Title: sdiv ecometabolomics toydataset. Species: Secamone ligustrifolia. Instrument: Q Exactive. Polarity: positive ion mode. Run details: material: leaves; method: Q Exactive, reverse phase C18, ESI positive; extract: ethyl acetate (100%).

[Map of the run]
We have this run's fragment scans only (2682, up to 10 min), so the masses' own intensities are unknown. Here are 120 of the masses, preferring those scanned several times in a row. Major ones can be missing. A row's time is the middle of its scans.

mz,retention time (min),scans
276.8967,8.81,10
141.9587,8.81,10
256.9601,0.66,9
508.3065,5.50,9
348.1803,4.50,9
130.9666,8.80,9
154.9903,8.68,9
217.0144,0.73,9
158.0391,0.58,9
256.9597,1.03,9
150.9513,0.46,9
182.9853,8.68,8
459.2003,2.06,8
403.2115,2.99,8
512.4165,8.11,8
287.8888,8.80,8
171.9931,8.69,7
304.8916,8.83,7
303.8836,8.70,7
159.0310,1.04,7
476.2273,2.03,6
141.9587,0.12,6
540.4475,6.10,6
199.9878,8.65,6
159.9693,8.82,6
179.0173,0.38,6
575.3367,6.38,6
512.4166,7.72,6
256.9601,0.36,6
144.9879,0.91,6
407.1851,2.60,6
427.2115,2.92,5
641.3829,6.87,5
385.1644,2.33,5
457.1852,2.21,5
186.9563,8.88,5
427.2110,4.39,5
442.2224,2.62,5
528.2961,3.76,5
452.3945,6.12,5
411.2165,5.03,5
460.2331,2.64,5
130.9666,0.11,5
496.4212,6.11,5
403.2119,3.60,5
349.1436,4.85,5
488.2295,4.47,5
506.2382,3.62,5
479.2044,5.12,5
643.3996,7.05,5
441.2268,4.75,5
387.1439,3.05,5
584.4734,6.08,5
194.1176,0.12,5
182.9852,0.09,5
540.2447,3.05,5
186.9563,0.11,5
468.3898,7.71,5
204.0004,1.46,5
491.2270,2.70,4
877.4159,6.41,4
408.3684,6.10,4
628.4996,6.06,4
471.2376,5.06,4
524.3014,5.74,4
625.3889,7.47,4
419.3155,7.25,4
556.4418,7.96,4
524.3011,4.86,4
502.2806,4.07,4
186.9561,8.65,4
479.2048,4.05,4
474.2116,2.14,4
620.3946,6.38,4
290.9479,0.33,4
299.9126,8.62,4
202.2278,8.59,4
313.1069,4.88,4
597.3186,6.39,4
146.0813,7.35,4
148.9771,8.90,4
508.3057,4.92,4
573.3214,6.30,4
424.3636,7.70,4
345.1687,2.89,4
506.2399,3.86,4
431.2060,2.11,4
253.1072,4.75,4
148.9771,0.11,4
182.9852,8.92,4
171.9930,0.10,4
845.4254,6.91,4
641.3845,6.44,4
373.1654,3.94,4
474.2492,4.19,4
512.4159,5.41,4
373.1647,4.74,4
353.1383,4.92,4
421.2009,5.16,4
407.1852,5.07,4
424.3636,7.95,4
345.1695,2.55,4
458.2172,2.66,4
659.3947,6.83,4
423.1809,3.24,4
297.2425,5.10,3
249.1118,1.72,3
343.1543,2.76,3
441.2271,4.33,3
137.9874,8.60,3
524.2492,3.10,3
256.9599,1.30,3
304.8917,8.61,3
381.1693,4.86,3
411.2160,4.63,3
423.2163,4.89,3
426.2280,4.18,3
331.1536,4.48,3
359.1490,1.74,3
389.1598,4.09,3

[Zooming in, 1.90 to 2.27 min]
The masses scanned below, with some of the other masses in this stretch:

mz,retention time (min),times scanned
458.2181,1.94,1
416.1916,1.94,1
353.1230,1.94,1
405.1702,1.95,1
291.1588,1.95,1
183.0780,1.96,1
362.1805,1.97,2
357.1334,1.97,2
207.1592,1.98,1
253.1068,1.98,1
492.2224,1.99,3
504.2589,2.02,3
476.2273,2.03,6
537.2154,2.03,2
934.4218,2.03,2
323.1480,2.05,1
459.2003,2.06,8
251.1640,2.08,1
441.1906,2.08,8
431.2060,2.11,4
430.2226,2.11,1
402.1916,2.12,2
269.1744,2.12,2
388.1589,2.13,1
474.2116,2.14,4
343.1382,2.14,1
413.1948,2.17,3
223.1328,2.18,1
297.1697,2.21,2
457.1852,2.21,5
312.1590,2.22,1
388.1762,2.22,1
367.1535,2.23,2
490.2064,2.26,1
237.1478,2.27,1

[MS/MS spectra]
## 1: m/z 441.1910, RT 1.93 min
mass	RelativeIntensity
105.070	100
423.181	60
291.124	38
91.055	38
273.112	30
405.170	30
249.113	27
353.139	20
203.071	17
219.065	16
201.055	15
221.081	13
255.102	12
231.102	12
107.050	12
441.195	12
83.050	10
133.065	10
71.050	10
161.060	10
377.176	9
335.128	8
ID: Composition C25H29O7+; not identified further.
Fragment ions: 71.050 C4H7O+; 83.050 C5H7O+; 91.055 C7H7+; 105.070 C8H9+; 107.050 C7H7O+; 133.065 C9H9O+; 161.060 C10H9O2+; 201.055 C12H9O3+; 203.071 C12H11O3+; 219.065 C12H11O4+; 221.081 C12H13O4+; 231.102 C14H15O3+; 249.113 C14H17O4+ loss of C11H12O3; 255.102 C16H15O3+ loss of C9H14O4; 273.112 C16H17O4+ loss of C9H12O3; 291.124 C16H19O5+ loss of C9H10O2; 335.128 C21H19O4+ loss of C4H10O3; 353.139 C21H21O5+ loss of C4H8O2; 377.176 C24H25O4+ loss of CH2O2 + H2O; 405.170 C25H25O5+ loss of 2 H2O; 423.181 C25H27O6+ loss of H2O; 441.195 precursor

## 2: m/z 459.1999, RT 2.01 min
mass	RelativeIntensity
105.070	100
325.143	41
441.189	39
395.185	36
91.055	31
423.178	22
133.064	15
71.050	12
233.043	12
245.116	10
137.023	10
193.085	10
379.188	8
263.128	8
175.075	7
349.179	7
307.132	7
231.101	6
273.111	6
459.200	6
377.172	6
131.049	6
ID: Best ion formula, uncertain: C25H31O8+. This ion alone may not settle the call.

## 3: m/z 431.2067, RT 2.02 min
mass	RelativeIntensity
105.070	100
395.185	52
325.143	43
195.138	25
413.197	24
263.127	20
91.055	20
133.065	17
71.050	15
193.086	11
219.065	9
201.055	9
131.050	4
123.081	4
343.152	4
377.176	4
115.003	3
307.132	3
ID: C24H31O7+; most likely C24H30O7 as [M+H]+. No structure assigned.
Fragment ions: 71.050 C4H7O+; 91.055 C7H7+; 105.070 C8H9+; 131.050 C9H7O+; 133.065 C9H9O+; 193.086 C11H13O3+; 195.138 C12H19O2+; 201.055 C12H9O3+; 219.065 C12H11O4+; 413.197 C24H29O6+ loss of H2O

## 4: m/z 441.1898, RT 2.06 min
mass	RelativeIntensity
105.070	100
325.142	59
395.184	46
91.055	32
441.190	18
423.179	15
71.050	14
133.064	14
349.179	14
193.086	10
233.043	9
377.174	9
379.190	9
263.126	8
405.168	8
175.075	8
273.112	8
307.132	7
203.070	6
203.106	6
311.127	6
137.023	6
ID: Best ion formula, uncertain: C25H29O7+. This scan alone may not settle the call.

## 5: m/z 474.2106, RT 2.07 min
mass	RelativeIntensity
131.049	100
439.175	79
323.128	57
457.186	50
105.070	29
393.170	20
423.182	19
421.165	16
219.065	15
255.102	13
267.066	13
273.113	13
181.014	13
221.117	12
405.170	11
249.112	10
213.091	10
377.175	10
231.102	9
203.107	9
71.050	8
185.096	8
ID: C25H32NO8+; most likely C25H28O8 as [M+NH4]+. No structure assigned.
Fragment ions: 71.050 C4H7O+; 105.070 C8H9+; 131.049 C9H7O+; 181.014 C8H5O5+; 185.096 C13H13O+; 203.107 C13H15O2+; 213.091 C14H13O2+; 219.065 C12H11O4+; 221.117 C13H17O3+; 231.102 C14H15O3+; 255.102 C16H15O3+; 267.066 C16H11O4+; 273.113 C16H17O4+; 377.175 C24H25O4+; 393.170 C24H25O5+; 421.165 C25H25O6+ loss of 2 H2O + NH3; 439.175 C25H27O7+ loss of H2O + NH3; 457.186 C25H29O8+ loss of NH3

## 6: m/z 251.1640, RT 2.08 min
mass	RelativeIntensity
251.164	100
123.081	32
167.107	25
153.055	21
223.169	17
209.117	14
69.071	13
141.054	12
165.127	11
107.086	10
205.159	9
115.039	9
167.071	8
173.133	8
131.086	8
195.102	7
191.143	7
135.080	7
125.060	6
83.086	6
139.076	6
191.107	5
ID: C15H23O3+; most likely C15H22O3 as [M+H]+. No structure assigned.
Fragment ions: 69.071 C5H9+ loss of C10H14O3; 83.086 C6H11+ loss of C9H12O3; 107.086 C8H11+ loss of C7H12O3; 115.039 C5H7O3+ loss of C10H16; 123.081 C8H11O+ loss of C7H12O2; 125.060 C7H9O2+ loss of C8H14O; 131.086 C10H11+ loss of C5H12O3; 135.080 C9H11O+ loss of C6H12O2; 139.076 C8H11O2+ loss of C7H12O; 141.054 C7H9O3+ loss of C8H14; 153.055 C8H9O3+ loss of C7H14; 165.127 C11H17O+ loss of C4H6O2; 167.071 C9H11O3+ loss of C6H12; 167.107 C10H15O2+ loss of C5H8O; 173.133 C13H17+ loss of C2H6O3; 191.107 C12H15O2+ loss of C3H8O; 195.102 C11H15O3+ loss of C4H8; 205.159 C14H21O+ loss of CH2O2; 209.117 C12H17O3+ loss of C3H6; 223.169 C14H23O2+ loss of CO; 251.164 precursor

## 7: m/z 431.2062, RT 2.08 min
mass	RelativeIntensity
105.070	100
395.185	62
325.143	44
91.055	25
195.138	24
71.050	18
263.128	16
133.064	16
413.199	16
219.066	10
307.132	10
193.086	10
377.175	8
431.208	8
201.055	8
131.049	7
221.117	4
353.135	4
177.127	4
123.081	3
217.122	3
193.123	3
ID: C24H31O7+; most likely C24H30O7 as [M+H]+. No structure assigned.
Fragment ions: 71.050 C4H7O+; 91.055 C7H7+; 105.070 C8H9+; 131.049 C9H7O+; 193.086 C11H13O3+; 195.138 C12H19O2+; 201.055 C12H9O3+; 219.066 C12H11O4+; 325.143 C20H21O4+ loss of C4H10O3; 431.208 precursor

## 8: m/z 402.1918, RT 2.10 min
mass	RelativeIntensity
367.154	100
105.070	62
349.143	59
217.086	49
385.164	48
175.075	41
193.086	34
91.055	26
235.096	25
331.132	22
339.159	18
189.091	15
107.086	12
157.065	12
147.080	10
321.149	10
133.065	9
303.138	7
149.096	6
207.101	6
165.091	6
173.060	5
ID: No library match. Formula: undetermined. Fragments with one fitting formula: 107.086 C8H11+, 105.070 C8H9+, 91.055 C7H7+.

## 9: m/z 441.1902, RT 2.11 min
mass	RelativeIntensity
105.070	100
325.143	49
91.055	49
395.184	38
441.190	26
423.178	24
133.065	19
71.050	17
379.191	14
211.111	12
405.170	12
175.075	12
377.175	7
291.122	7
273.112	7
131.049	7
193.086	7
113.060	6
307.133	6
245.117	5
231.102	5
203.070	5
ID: Best ion formula, uncertain: C25H29O7+.
Fragment ions: 71.050 C4H7O+; 91.055 C7H7+; 105.070 C8H9+; 113.060 C6H9O2+; 131.049 C9H7O+; 133.065 C9H9O+; 175.075 C11H11O2+; 193.086 C11H13O3+; 231.102 C14H15O3+; 273.112 C16H17O4+ loss of C9H12O3; 377.175 C24H25O4+ loss of CH2O2 + H2O; 379.191 C24H27O4+ loss of CH2O3; 405.170 C25H25O5+ loss of 2 H2O; 441.190 precursor

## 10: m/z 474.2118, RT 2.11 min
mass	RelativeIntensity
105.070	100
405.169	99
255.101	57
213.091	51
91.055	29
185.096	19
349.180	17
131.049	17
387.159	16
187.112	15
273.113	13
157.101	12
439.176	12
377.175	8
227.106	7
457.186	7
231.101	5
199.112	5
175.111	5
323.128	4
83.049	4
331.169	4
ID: Composition C25H32NO8+; not identified further. This scan alone may not settle the call.

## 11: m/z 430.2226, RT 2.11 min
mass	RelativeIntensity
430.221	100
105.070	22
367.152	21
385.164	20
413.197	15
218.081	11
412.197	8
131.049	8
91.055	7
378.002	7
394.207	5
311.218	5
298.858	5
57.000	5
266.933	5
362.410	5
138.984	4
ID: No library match. Formula: undetermined. Precursor loses NH3 to 413.197. Fragments with one fitting formula: 105.070 C8H9+, 91.055 C7H7+.

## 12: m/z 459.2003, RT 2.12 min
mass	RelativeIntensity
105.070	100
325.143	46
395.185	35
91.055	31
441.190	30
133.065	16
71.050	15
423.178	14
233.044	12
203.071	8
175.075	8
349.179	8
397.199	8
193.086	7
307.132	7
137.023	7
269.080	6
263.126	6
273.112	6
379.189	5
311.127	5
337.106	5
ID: Best ion formula, uncertain: C25H31O8+. This ion alone may not settle the call.
Fragment ions: 71.050 C4H7O+; 91.055 C7H7+; 105.070 C8H9+; 133.065 C9H9O+; 137.023 C7H5O3+; 175.075 C11H11O2+; 193.086 C11H13O3+; 203.071 C12H11O3+

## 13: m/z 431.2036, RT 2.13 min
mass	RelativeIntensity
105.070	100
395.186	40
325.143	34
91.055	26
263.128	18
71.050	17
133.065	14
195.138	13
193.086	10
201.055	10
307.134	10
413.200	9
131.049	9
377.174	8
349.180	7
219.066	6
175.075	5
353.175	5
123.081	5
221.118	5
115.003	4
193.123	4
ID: Best ion formula, uncertain: C22H32NaO7+. This ion alone may not settle the call.
Fragment ions: 71.050 C4H7O+; 91.055 C7H7+; 105.070 C8H9+; 115.003 C4H3O4+; 123.081 C8H11O+; 131.049 C9H7O+; 133.065 C9H9O+; 175.075 C11H11O2+; 193.086 C11H13O3+; 193.123 C12H17O2+; 195.138 C12H19O2+; 201.055 C12H9O3+; 219.066 C12H11O4+; 221.118 C13H17O3+; 263.128 C15H19O4+ loss of C7H13NaO3; 307.134 C20H19O3+; 325.143 C18H22NaO4+ loss of C4H10O3; 353.175 C22H25O4+

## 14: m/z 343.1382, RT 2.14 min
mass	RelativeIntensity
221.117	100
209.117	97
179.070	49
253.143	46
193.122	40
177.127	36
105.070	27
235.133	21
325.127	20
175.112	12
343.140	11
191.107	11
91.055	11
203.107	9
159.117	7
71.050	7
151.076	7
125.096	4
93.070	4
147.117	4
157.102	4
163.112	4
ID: C16H23O8+; most likely C16H22O8 as [M+H]+. No structure assigned.
Fragment ions: 71.050 C4H7O+; 91.055 C7H7+; 93.070 C7H9+; 105.070 C8H9+; 125.096 C8H13O+; 151.076 C9H11O2+ loss of C7H12O6; 159.117 C12H15+ loss of C4H8O8; 175.112 C12H15O+ loss of C4H8O7; 177.127 C12H17O+ loss of C4H6O7; 179.070 C10H11O3+ loss of C6H12O5; 191.107 C12H15O2+ loss of C4H8O6; 193.122 C12H17O2+ loss of C4H6O6; 203.107 C13H15O2+ loss of C3H8O6; 209.117 C12H17O3+ loss of C4H6O5; 221.117 C13H17O3+ loss of C3H6O5; 343.140 precursor

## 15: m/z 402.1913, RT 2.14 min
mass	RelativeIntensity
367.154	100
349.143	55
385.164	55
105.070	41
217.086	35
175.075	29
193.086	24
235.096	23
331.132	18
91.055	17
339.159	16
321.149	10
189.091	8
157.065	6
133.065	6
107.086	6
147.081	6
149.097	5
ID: Best ion formula, uncertain: C22H28NO6+. This ion alone may not settle the call.

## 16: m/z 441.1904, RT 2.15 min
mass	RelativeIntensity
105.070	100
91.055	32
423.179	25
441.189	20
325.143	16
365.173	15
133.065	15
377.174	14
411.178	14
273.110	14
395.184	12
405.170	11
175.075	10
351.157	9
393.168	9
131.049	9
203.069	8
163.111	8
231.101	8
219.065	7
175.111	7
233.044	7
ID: Best ion formula, uncertain: C25H29O7+.
Fragment ions: 91.055 C7H7+; 105.070 C8H9+; 133.065 C9H9O+; 163.111 C11H15O+; 405.170 C25H25O5+ loss of 2 H2O; 441.189 precursor

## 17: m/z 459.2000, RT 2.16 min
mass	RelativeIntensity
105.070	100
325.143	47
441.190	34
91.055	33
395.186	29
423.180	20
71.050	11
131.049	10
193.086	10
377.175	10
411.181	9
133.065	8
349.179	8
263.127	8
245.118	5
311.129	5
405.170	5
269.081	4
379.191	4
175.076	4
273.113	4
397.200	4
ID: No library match. Tentative formulas, best first: C24H28N4NaO4+, score 0.17. Precursor loses H2O to 441.190, 2 H2O to 423.180, CH2O2 + H2O to 395.186. Fragments with one fitting formula: 105.070 C8H9+, 91.055 C7H7+, 71.050 C4H7O+.

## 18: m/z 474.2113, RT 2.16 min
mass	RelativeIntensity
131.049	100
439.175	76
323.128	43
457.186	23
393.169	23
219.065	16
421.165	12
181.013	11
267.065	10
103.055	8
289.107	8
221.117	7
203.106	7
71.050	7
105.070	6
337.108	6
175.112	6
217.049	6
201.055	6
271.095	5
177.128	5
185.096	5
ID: C25H32NO8+; most likely C25H28O8 as [M+NH4]+. No structure assigned.

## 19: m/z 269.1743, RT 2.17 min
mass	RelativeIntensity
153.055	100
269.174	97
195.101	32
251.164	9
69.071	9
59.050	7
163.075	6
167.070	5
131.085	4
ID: Best ion formula, uncertain: C15H25O4+.
Fragment ions: 59.050 C3H7O+; 69.071 C5H9+; 153.055 C8H9O3+ loss of C7H16O; 167.070 C9H11O3+ loss of C6H14O; 195.101 C11H15O3+ loss of C4H10O; 269.174 precursor

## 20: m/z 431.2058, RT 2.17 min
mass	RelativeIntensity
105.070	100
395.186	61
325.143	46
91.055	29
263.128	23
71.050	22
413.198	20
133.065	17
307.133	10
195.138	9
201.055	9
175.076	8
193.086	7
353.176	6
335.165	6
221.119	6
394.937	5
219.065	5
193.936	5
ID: C24H31O7+; most likely C24H30O7 as [M+H]+. No structure assigned.
Fragment ions: 71.050 C4H7O+; 91.055 C7H7+; 105.070 C8H9+; 133.065 C9H9O+; 175.076 C11H11O2+; 193.086 C11H13O3+; 201.055 C12H9O3+; 219.065 C12H11O4+; 221.119 C13H17O3+; 263.128 C15H19O4+ loss of C9H12O3; 335.165 C22H23O3+; 353.176 C22H25O4+ loss of C2H6O3; 395.186 C24H27O5+ loss of 2 H2O; 413.198 C24H29O6+ loss of H2O

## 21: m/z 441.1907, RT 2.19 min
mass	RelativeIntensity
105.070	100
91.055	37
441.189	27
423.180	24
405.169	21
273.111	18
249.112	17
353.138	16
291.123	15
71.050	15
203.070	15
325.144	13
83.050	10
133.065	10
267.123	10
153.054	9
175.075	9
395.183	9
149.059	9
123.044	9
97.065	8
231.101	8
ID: C25H29O7+; most likely C25H28O7 as [M+H]+. No structure assigned.
Fragment ions: 71.050 C4H7O+; 83.050 C5H7O+; 91.055 C7H7+; 97.065 C6H9O+; 105.070 C8H9+; 123.044 C7H7O2+; 133.065 C9H9O+; 149.059 C9H9O2+; 153.054 C8H9O3+; 175.075 C11H11O2+; 267.123 C14H19O5+ loss of C11H10O2; 291.123 C16H19O5+ loss of C9H10O2; 325.144 C20H21O4+ loss of C5H8O3; 441.189 precursor

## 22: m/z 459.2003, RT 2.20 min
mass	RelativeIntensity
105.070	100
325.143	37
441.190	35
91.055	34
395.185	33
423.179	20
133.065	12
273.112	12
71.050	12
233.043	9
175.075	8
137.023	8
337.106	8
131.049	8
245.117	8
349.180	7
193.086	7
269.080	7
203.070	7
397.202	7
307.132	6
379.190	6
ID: Best ion formula, uncertain: C25H31O8+. This ion alone may not settle the call.
Fragment ions: 71.050 C4H7O+; 91.055 C7H7+; 105.070 C8H9+; 131.049 C9H7O+; 133.065 C9H9O+; 137.023 C7H5O3+; 175.075 C11H11O2+; 193.086 C11H13O3+; 203.070 C12H11O3+; 245.117 C15H17O3+; 273.112 C16H17O4+ loss of C9H14O4; 397.202 C24H29O5+ loss of CH2O3

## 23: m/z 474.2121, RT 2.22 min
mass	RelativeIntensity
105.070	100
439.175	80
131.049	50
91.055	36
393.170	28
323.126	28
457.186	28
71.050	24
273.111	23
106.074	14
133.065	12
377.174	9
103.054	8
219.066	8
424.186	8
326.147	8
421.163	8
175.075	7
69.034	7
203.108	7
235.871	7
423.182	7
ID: C25H32NO8+; most likely C25H28O8 as [M+NH4]+. No structure assigned.
Fragment ions: 69.034 C4H5O+; 71.050 C4H7O+; 91.055 C7H7+; 103.054 C8H7+; 105.070 C8H9+; 131.049 C9H7O+; 133.065 C9H9O+; 203.108 C13H15O2+; 219.066 C12H11O4+; 393.170 C24H25O5+; 457.186 C25H29O8+ loss of NH3

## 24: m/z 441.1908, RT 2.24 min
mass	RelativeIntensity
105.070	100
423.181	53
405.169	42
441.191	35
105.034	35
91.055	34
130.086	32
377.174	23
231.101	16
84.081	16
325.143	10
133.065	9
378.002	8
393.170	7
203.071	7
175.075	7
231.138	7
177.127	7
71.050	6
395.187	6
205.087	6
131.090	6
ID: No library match. Formula: undetermined. Precursor loses H2O to 423.181. Fragments with one fitting formula: 105.070 C8H9+, 91.055 C7H7+, 84.081 C5H10N+, 71.050 C4H7O+.

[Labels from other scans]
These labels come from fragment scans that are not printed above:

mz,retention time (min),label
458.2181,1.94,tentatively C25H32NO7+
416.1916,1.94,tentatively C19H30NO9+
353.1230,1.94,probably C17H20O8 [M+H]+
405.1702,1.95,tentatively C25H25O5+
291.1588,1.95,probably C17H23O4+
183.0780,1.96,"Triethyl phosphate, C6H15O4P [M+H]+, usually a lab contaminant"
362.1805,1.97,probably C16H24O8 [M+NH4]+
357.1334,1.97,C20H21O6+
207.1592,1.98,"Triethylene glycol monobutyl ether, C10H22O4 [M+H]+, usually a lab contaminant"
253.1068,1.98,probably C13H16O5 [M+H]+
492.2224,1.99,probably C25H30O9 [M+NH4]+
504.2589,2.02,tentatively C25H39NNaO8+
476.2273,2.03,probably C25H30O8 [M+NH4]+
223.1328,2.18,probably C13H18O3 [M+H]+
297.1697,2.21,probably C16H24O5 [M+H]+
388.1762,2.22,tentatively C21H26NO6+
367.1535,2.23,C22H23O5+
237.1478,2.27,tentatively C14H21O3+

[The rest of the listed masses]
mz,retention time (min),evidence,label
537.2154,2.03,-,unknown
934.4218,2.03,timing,probably [2M+NH4]+ of the molecule that gives 476.2273 (C25H30O8)
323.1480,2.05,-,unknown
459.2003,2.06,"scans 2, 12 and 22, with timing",probably [M+H]+ of the molecule that gives 476.2273 (C25H30O8)
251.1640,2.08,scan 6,probably C15H22O3 [M+H]+
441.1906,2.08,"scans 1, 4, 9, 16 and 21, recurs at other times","probably C25H28O7 [M+H]+ (perhaps background, or a peak's tail)"
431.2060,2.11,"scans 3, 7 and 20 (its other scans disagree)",probably C24H30O7 [M+H]+
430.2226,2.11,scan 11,unknown
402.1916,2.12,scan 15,tentatively C22H28NO6+
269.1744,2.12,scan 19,tentatively C15H25O4+
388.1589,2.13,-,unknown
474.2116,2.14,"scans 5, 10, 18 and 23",probably C25H28O8 [M+NH4]+
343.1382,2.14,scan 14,probably C16H22O8 [M+H]+
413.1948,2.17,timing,probably [M+H-H2O]+ of the molecule that gives 431.2060 (C24H30O7)
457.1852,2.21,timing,probably [M+H]+ of the molecule that gives 474.2116 (C25H28O8)
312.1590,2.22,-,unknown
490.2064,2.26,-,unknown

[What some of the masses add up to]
- At 2.03 min, 3 masses probably come from one molecule, C25H30O8: 476.2273 [M+NH4]+, 459.2003 [M+H]+ and 934.4218 [2M+NH4]+.
- At 2.11 min, 2 masses probably come from one molecule, C24H30O7: 431.2060 [M+H]+ and 413.1948 [M+H-H2O]+.
- At 2.14 min, 2 masses probably come from one molecule, C25H28O8: 474.2116 [M+NH4]+ and 457.1852 [M+H]+.